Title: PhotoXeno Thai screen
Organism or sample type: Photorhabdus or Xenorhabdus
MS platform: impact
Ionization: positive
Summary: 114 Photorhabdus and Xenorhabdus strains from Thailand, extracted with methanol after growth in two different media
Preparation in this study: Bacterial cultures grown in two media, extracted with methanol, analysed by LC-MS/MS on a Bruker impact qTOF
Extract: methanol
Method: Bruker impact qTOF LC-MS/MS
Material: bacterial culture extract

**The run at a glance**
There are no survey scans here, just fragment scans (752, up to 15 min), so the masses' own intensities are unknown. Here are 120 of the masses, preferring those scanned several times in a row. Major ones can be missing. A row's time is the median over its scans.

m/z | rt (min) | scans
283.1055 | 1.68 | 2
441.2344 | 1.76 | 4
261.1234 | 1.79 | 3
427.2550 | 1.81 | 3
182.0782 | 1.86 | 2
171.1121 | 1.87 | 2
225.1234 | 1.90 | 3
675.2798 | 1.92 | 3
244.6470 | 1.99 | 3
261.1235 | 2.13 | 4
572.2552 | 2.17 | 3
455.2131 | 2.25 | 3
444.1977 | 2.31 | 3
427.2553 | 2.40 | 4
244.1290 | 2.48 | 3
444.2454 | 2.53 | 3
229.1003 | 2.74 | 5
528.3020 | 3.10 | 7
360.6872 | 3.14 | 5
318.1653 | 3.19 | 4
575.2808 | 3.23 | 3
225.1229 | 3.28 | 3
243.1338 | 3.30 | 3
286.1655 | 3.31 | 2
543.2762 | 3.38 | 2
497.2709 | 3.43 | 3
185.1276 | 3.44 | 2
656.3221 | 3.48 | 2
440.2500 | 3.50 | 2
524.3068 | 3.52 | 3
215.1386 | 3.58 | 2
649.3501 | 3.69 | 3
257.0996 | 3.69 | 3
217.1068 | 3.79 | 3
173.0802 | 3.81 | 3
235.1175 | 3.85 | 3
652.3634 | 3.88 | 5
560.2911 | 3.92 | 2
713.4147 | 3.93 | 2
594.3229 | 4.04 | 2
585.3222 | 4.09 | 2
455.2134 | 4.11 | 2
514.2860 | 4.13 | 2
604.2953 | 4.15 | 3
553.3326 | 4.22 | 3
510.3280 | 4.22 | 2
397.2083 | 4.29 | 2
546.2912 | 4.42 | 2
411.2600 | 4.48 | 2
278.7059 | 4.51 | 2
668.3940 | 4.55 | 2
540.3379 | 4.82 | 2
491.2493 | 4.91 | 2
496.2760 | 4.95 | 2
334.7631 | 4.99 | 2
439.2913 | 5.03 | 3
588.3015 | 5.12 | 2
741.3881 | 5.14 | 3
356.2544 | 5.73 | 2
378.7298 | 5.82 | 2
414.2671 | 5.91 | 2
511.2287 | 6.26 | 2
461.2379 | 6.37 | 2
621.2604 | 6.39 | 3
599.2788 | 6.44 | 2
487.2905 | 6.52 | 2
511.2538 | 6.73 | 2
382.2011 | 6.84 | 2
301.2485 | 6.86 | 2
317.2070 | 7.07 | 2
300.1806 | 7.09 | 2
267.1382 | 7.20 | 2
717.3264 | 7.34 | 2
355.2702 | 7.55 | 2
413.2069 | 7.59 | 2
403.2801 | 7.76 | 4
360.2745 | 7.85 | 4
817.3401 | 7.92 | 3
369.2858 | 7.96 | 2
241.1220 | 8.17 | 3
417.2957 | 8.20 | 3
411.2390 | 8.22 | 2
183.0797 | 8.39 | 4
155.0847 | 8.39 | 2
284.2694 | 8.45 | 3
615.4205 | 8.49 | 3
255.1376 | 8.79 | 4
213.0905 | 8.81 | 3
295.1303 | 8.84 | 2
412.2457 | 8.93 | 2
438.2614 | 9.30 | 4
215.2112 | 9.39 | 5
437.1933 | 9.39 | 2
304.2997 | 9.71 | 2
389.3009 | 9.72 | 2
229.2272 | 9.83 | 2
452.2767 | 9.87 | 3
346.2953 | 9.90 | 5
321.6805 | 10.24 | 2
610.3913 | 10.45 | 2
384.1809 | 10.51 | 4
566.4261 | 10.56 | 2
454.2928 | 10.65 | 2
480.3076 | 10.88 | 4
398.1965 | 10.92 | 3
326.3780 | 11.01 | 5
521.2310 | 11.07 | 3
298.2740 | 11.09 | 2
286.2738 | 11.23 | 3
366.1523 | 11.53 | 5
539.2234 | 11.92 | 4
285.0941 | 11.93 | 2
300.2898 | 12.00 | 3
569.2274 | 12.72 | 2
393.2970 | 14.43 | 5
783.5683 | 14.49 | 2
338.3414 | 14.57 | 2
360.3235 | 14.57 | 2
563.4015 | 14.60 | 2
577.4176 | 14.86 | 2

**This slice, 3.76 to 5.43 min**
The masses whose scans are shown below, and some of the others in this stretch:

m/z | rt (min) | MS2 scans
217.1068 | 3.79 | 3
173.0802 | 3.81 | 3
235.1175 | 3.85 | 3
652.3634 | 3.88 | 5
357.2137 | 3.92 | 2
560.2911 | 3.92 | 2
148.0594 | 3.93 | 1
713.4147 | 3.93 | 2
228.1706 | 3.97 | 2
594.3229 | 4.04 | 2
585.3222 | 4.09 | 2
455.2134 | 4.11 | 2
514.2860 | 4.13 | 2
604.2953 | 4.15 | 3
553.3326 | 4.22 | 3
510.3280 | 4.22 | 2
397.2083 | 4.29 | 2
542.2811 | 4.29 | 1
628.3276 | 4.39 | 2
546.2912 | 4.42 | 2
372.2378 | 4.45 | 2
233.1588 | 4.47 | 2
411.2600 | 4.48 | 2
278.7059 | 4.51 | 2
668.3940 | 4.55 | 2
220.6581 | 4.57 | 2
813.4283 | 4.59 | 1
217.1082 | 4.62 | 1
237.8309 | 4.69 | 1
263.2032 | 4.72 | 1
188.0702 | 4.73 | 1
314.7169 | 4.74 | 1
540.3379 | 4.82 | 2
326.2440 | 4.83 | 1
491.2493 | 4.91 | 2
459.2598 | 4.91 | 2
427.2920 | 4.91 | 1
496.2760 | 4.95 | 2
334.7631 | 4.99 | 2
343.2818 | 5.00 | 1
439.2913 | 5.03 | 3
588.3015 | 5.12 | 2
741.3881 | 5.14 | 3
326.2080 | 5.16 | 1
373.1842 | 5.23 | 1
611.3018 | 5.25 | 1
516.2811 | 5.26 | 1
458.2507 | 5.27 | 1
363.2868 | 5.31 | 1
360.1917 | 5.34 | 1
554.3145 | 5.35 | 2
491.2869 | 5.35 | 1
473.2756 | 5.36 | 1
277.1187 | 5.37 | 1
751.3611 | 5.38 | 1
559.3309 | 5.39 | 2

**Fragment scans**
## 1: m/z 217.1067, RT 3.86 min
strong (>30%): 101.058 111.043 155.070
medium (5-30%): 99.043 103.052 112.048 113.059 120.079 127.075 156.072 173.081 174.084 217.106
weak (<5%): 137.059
Ion C9H14N4NaO+; neutral C9H14N4O, RDBE 5; structure open.

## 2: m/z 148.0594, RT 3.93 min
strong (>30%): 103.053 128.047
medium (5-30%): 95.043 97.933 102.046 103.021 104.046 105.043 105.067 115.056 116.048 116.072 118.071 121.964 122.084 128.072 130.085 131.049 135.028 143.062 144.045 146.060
Unassigned.

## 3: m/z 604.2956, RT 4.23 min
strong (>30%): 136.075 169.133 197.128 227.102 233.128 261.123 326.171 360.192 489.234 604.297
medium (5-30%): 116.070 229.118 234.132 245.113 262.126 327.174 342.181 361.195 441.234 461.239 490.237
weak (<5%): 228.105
Likely beta-casochemotide-1, CC(C)C(NC(=O)C1CCCN1C(=O)C(N)Cc1ccc(O)cc1)C(=O)NC(CCC(=O)O)C(=O)N1CCCC1C(=O)O or a close isomer (C29H41N5O9, [M+H]+). Confidence 0.74.
Peak formulas, by exact mass:
116.070 C5H10NO2+
136.075 C8H10NO+
169.133 C9H17N2O+
197.128 C10H17N2O2+
227.102 C10H15N2O4+
229.118 C10H17N2O4+
233.128 C13H17N2O2+
342.181 C19H24N3O3+
489.234 C24H33N4O7+
604.297 C29H42N5O9+ precursor

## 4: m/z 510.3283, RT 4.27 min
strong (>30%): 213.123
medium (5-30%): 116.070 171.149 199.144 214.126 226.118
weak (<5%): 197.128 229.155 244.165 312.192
Likely CC(C)C(N)C(=O)NC(C(=O)NC(C(=O)N1CCCC1C(=O)N1CCCC1C(=O)O)C(C)C)C(C)C or a close isomer (C25H43N5O6, [M+H]+). Confidence 0.76. Class: Polypeptides.
Peak formulas, by exact mass:
116.070 C5H10NO2+
171.149 C9H19N2O+
197.128 C10H17N2O2+
199.144 C10H19N2O2+
213.123 C10H17N2O3+
226.118 C10H16N3O3+
312.192 C15H26N3O4+

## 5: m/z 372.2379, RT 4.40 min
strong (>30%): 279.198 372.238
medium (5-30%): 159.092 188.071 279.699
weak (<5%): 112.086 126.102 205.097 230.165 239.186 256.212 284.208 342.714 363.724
Unknown.

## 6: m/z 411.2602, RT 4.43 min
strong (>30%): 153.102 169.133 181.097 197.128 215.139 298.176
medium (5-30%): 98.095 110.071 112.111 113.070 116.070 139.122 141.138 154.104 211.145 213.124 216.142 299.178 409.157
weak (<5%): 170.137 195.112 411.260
Best ion formula, uncertain: C20H35N4O5+. Confidence 0.77.
Peak formulas, by exact mass:
98.095 C6H12N+
110.071 C5H8N3+
112.111 C7H14N+
113.070 C5H9N2O+
116.070 C5H10NO2+
139.122 C8H15N2+
141.138 C8H17N2+
153.102 C8H13N2O+
169.133 C9H17N2O+
181.097 C9H13N2O2+
195.112 C10H15N2O2+
197.128 C10H17N2O2+
215.139 C10H19N2O3+
411.260 C20H35N4O5+ precursor

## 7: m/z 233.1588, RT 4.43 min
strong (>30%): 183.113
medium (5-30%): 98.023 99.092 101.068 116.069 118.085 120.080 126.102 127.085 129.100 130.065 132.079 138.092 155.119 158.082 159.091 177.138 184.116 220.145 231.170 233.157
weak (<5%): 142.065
Small ions: 155.119 C8H15N2O+, 118.085 C5H12NO2+, 116.069 C5H10NO2+, 99.092 C5H11N2+. Formula candidates: C9H21N4O3+, score 0.10.

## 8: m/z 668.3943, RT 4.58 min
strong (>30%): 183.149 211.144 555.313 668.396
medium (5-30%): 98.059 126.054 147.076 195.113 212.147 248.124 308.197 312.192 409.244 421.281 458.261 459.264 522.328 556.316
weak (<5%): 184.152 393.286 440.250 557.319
Tentatively CCC(C)C(N)C(=O)N1CCCC1C(=O)N1CCCC1C(=O)NC(CC(C)C)C(=O)NC(C(=O)NC(CCC(N)=O)C(=O)O)C(C)O or a related isomer (C31H53N7O9, [M+H]+). Confidence 0.52. Class: Polypeptides.
Peak formulas, by exact mass:
98.059 C5H8NO+
126.054 C6H8NO2+
147.076 C5H11N2O3+
183.149 C10H19N2O+
195.113 C10H15N2O2+
211.144 C11H19N2O2+
440.250 C20H34N5O6+
668.396 C31H54N7O9+ precursor
Possible structures for C31H53N7O9 [M+H]+ (probability):
CCC(C)C(N)C(=O)N1CCCC1C(=O)N1CCCC1C(=O)NC(CC(C)C)C(=O)NC(C(=O)NC(CCC(N)=O)C(=O)O)C(C)O 24%
none of these 76%

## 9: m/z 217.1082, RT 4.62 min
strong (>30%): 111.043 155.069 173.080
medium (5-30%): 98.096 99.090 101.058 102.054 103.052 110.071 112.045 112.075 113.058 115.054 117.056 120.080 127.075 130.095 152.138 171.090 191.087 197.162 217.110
Small ions: 99.090 C5H11N2+, 98.096 C6H12N+.

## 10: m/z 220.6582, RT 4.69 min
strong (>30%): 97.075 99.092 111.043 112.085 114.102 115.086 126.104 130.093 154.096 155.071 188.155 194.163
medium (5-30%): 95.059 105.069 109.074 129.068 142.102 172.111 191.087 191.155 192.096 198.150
No annotation.

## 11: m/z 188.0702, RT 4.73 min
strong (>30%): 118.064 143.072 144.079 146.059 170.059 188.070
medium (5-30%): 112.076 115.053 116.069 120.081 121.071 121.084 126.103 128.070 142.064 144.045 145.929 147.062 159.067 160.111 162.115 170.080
Ion formula C11H10NO2+; adduct and structure open. Confidence 1.00.
Peak formulas, by exact mass:
115.053 C9H7+
118.064 C8H8N+
142.064 C10H8N+
144.045 C9H6NO+
144.079 C10H10N+
146.059 C9H8NO+
170.059 C11H8NO+
188.070 C11H10NO2+ precursor

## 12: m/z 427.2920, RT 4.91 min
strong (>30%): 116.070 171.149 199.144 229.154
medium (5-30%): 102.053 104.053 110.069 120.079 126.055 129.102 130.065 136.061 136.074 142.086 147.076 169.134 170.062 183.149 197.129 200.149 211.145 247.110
Likely formula C21H38N4O5 ([M+H]+, ion C21H39N4O5+). Confidence 0.99.
Peak formulas, by exact mass:
102.053 C4H8NO2+
110.069 C5H8N3+
116.070 C5H10NO2+
126.055 C6H8NO2+
129.102 C6H13N2O+
130.065 C9H8N+
136.061 C4H10NO4+
136.074 C8H10NO+
142.086 C7H12NO2+
147.076 C5H11N2O3+
169.134 C9H17N2O+
171.149 C9H19N2O+
183.149 C10H19N2O+
199.144 C10H19N2O2+
229.154 C11H21N2O3+

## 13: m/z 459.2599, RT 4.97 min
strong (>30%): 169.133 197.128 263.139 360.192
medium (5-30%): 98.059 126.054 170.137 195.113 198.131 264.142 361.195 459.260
Likely formula C24H34N4O5 ([M+H]+, ion C24H35N4O5+). Confidence 0.83. Class: Polypeptides. This scan alone may not settle the call.
Peak formulas, by exact mass:
98.059 C5H8NO+
126.054 C6H8NO2+
169.133 C9H17N2O+
195.113 C10H15N2O2+
197.128 C10H17N2O2+
360.192 C19H26N3O4+
459.260 C24H35N4O5+ precursor
Possible structures for C24H34N4O5 [M+H]+ (probability):
CC(C)C(N)C(=O)N1CCCC1C(=O)N1CCCC1C(=O)NC(Cc1ccccc1)C(=O)O (in silico) 19%
none of these 81%

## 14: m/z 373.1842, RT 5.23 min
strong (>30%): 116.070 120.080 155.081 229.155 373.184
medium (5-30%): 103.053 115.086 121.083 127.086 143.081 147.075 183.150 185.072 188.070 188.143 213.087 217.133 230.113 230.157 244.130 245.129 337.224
Small ions: 116.070 C5H10NO2+, 115.086 C5H11N2O+. Formula candidates: C19H25N4O4+, score 0.24.

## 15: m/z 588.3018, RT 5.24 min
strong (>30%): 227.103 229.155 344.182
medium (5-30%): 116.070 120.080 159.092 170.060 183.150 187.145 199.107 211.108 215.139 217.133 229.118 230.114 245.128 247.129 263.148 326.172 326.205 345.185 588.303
Likely formula C29H41N5O8 ([M+H]+, ion C29H42N5O8+). Confidence 0.75.
Peak formulas, by exact mass:
116.070 C5H10NO2+
159.092 C10H11N2+
170.060 C11H8NO+
183.150 C10H19N2O+
187.145 C9H19N2O2+
199.107 C9H15N2O3+
211.108 C10H15N2O3+
217.133 C13H17N2O+
227.103 C10H15N2O4+
588.303 C29H42N5O8+ precursor
Possible structures for C29H41N5O8 [M+H]+ (probability):
CC(C)C(NC(=O)C(CCC(=O)O)NC(=O)C1CCCN1C(=O)C(Cc1ccccc1)NC(=O)C1CCCN1)C(=O)O (in silico) 22%
none of these 78%

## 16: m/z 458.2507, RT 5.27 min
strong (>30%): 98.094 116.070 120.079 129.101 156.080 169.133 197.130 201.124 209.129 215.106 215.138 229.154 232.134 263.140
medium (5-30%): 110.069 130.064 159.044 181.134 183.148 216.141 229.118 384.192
Best ion formula, uncertain: C22H32N7O4+. This scan alone may not settle the call. Confidence 0.64.
Peak formulas, by exact mass:
98.094 C6H12N+
110.069 C5H8N3+
116.070 C5H10NO2+
129.101 C6H13N2O+
130.064 C9H8N+
156.080 C11H10N+
159.044 C10H7O2+
169.133 C9H17N2O+
181.134 C10H17N2O+
183.148 C10H19N2O+
197.130 C15H17+
201.124 C9H17N2O3+
209.129 C11H17N2O2+
215.106 C14H15O2+
215.138 C10H19N2O3+
229.154 C11H21N2O3+
232.134 C14H18NO2+

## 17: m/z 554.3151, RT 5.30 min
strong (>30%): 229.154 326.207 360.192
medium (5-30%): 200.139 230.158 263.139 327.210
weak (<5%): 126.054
Likely formula C26H43N5O8 ([M+H]+, ion C26H44N5O8+). This scan alone may not settle the call. Confidence 0.86.
Peak formulas, by exact mass:
126.054 C6H8NO2+
200.139 C9H18N3O2+
229.154 C11H21N2O3+
Possible structures for C26H43N5O8 [M+H]+ (probability):
CCC(C)C(NC(=O)C1CCCN1C(=O)C1CCCN1C(=O)C(NC(=O)C(N)CC(=O)O)C(C)CC)C(=O)O (in silico) 7%
CCC(C)C(NC(=O)C(N)CC(=O)O)C(=O)N1CCCC1C(=O)N1CCCC1C(=O)NC(CC(C)C)C(=O)O (in silico) 3%
none of these 90%

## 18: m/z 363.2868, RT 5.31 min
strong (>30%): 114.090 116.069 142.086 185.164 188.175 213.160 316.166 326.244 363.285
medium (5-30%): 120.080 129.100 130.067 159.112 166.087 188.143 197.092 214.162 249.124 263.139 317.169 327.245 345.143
Small ions: 116.069 C5H10NO2+.

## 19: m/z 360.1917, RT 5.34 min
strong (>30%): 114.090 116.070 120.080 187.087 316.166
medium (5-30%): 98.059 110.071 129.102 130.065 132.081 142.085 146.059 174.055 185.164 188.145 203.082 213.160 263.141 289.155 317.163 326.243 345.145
Small ions: 116.070 C5H10NO2+. Formula candidates: C16H30N3O4S+, score 0.09.

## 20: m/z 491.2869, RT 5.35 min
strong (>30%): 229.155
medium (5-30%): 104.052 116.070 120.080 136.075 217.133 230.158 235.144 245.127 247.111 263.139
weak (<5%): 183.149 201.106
Likely formula C25H38N4O6 ([M+H]+, ion C25H39N4O6+). This scan alone may not settle the call. Confidence 0.75.
Peak formulas, by exact mass:
116.070 C5H10NO2+
136.075 C8H10NO+
183.149 C10H19N2O+
217.133 C13H17N2O+
229.155 C11H21N2O3+
245.127 C14H17N2O2+
247.111 C18H15O+
Possible structures for C25H38N4O6 [M+H]+ (probability):
tyrosyl-l-valyl-l-prolyl-l-leucine, CC(C)CC(NC(=O)C1CCCN1C(=O)C(NC(=O)C(N)Cc1ccc(O)cc1)C(C)C)C(=O)O 33%
CCC(C)C(NC(=O)C1CCCN1C(=O)C(NC(=O)C(N)Cc1ccc(O)cc1)C(C)C)C(=O)O (in silico) 6%
none of these 61%

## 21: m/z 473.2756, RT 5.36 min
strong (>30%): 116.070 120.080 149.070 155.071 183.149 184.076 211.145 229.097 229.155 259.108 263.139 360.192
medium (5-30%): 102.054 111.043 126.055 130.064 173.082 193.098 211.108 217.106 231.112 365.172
Small ions: 116.070 C5H10NO2+, 102.054 C4H8NO2+. Formula candidates: C30H37N2O3+, score 0.09.

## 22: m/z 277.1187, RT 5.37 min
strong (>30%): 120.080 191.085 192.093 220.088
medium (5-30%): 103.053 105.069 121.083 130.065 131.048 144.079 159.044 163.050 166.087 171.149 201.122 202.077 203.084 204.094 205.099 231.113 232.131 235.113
Precursor loses CH2O2 to 231.113. Formula candidates: C11H21N2O4S+, score 0.20.

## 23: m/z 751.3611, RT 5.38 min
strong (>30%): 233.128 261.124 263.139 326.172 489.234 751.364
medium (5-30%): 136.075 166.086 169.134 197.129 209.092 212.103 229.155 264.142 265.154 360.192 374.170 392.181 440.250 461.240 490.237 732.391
Likely CC(C)C(NC(=O)C1CCCN1C(=O)C(N)Cc1ccc(O)cc1)C(=O)NC(CCC(=O)O)C(=O)N1CCCC1C(=O)NC(Cc1ccccc1)C(=O)O or a close isomer (C38H50N6O10, [M+H]+). Confidence 0.77. Class: Carboxylic acids and derivatives.
Peak formulas, by exact mass:
136.075 C8H10NO+
166.086 C9H12NO2+
169.134 C9H17N2O+
197.129 C10H17N2O2+
209.092 C10H13N2O3+
229.155 C11H21N2O3+
751.364 C38H51N6O10+ precursor

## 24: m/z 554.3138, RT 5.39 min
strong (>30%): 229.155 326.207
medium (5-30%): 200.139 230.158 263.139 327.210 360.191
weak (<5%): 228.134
Likely formula C26H43N5O8 ([M+H]+, ion C26H44N5O8+). Confidence 0.86. Class: Polypeptides. This scan alone may not settle the call.
Peak formulas, by exact mass:
200.139 C9H18N3O2+
228.134 C10H18N3O3+
229.155 C11H21N2O3+
Possible structures for C26H43N5O8 [M+H]+ (probability):
CCC(C)C(NC(=O)C1CCCN1C(=O)C1CCCN1C(=O)C(NC(=O)C(N)CC(=O)O)C(C)CC)C(=O)O (in silico) 7%
CCC(C)C(NC(=O)C(N)CC(=O)O)C(=O)N1CCCC1C(=O)N1CCCC1C(=O)NC(CC(C)C)C(=O)O (in silico) 3%
none of these 90%

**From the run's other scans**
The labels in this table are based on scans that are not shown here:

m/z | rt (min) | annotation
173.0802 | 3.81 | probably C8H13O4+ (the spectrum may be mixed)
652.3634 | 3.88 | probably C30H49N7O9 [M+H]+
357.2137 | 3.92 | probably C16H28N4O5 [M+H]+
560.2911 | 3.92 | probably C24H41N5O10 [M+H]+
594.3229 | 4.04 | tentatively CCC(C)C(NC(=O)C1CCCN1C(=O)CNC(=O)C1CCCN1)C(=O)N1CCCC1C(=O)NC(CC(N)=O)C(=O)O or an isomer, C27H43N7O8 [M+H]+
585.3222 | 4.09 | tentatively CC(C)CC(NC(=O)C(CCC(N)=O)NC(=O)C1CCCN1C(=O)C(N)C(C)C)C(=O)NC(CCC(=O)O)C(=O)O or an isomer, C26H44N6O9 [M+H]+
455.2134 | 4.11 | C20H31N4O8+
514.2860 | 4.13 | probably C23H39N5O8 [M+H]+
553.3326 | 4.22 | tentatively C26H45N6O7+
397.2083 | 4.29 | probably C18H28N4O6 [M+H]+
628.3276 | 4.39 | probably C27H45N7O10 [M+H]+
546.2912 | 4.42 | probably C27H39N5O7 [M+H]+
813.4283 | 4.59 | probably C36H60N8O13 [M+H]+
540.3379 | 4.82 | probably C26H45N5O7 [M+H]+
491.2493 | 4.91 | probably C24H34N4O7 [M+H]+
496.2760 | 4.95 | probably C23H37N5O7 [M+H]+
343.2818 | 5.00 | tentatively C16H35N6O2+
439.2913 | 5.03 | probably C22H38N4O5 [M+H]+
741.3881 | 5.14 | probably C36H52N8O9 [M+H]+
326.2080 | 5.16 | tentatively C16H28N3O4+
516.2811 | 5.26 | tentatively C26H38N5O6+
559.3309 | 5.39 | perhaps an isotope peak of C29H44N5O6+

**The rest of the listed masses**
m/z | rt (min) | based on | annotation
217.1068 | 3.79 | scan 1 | C9H14N4NaO+
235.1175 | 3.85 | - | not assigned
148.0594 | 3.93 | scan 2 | not assigned
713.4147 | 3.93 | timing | probably [2M+H]+ of the molecule that gives 357.2137 (C16H28N4O5)
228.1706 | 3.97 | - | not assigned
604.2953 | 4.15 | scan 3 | likely beta-casochemotide-1 or an isomer, C29H41N5O9 [M+H]+
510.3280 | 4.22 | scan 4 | likely CC(C)C(N)C(=O)NC(C(=O)NC(C(=O)N1CCCC1C(=O)N1CCCC1C(=O)O)C(C)C)C(C)C or an isomer, C25H43N5O6 [M+H]+
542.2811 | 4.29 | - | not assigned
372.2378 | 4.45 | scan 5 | not assigned
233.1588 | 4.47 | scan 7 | not assigned
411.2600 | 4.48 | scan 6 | tentatively C20H35N4O5+
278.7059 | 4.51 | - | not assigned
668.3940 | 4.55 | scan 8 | tentatively CCC(C)C(N)C(=O)N1CCCC1C(=O)N1CCCC1C(=O)NC(CC(C)C)C(=O)NC(C(=O)NC(CCC(N)=O)C(=O)O)C(C)O or an isomer, C31H53N7O9 [M+H]+
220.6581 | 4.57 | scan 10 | not assigned
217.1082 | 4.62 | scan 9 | not assigned
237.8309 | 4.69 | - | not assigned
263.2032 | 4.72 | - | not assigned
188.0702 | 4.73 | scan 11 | C11H10NO2+
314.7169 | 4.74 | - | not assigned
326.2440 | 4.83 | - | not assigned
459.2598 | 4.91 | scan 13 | probably C24H34N4O5 [M+H]+
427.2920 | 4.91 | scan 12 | probably C21H38N4O5 [M+H]+
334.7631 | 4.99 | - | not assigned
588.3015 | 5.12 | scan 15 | probably C29H41N5O8 [M+H]+
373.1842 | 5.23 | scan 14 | not assigned
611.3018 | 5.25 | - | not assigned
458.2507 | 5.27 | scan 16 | tentatively C22H32N7O4+
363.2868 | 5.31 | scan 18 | not assigned
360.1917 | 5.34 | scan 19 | not assigned
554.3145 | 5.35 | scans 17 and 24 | probably C26H43N5O8 [M+H]+
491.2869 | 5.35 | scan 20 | probably C25H38N4O6 [M+H]+
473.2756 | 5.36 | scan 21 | not assigned
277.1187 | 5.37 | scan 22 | not assigned
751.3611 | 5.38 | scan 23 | likely CC(C)C(NC(=O)C1CCCN1C(=O)C(N)Cc1ccc(O)cc1)C(=O)NC(CCC(=O)O)C(=O)N1CCCC1C(=O)NC(Cc1ccccc1)C(=O)O or an isomer, C38H50N6O10 [M+H]+

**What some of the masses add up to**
- At 3.92 min, 2 masses probably come from one molecule, C16H28N4O5: 357.2137 [M+H]+ and 713.4147 [2M+H]+.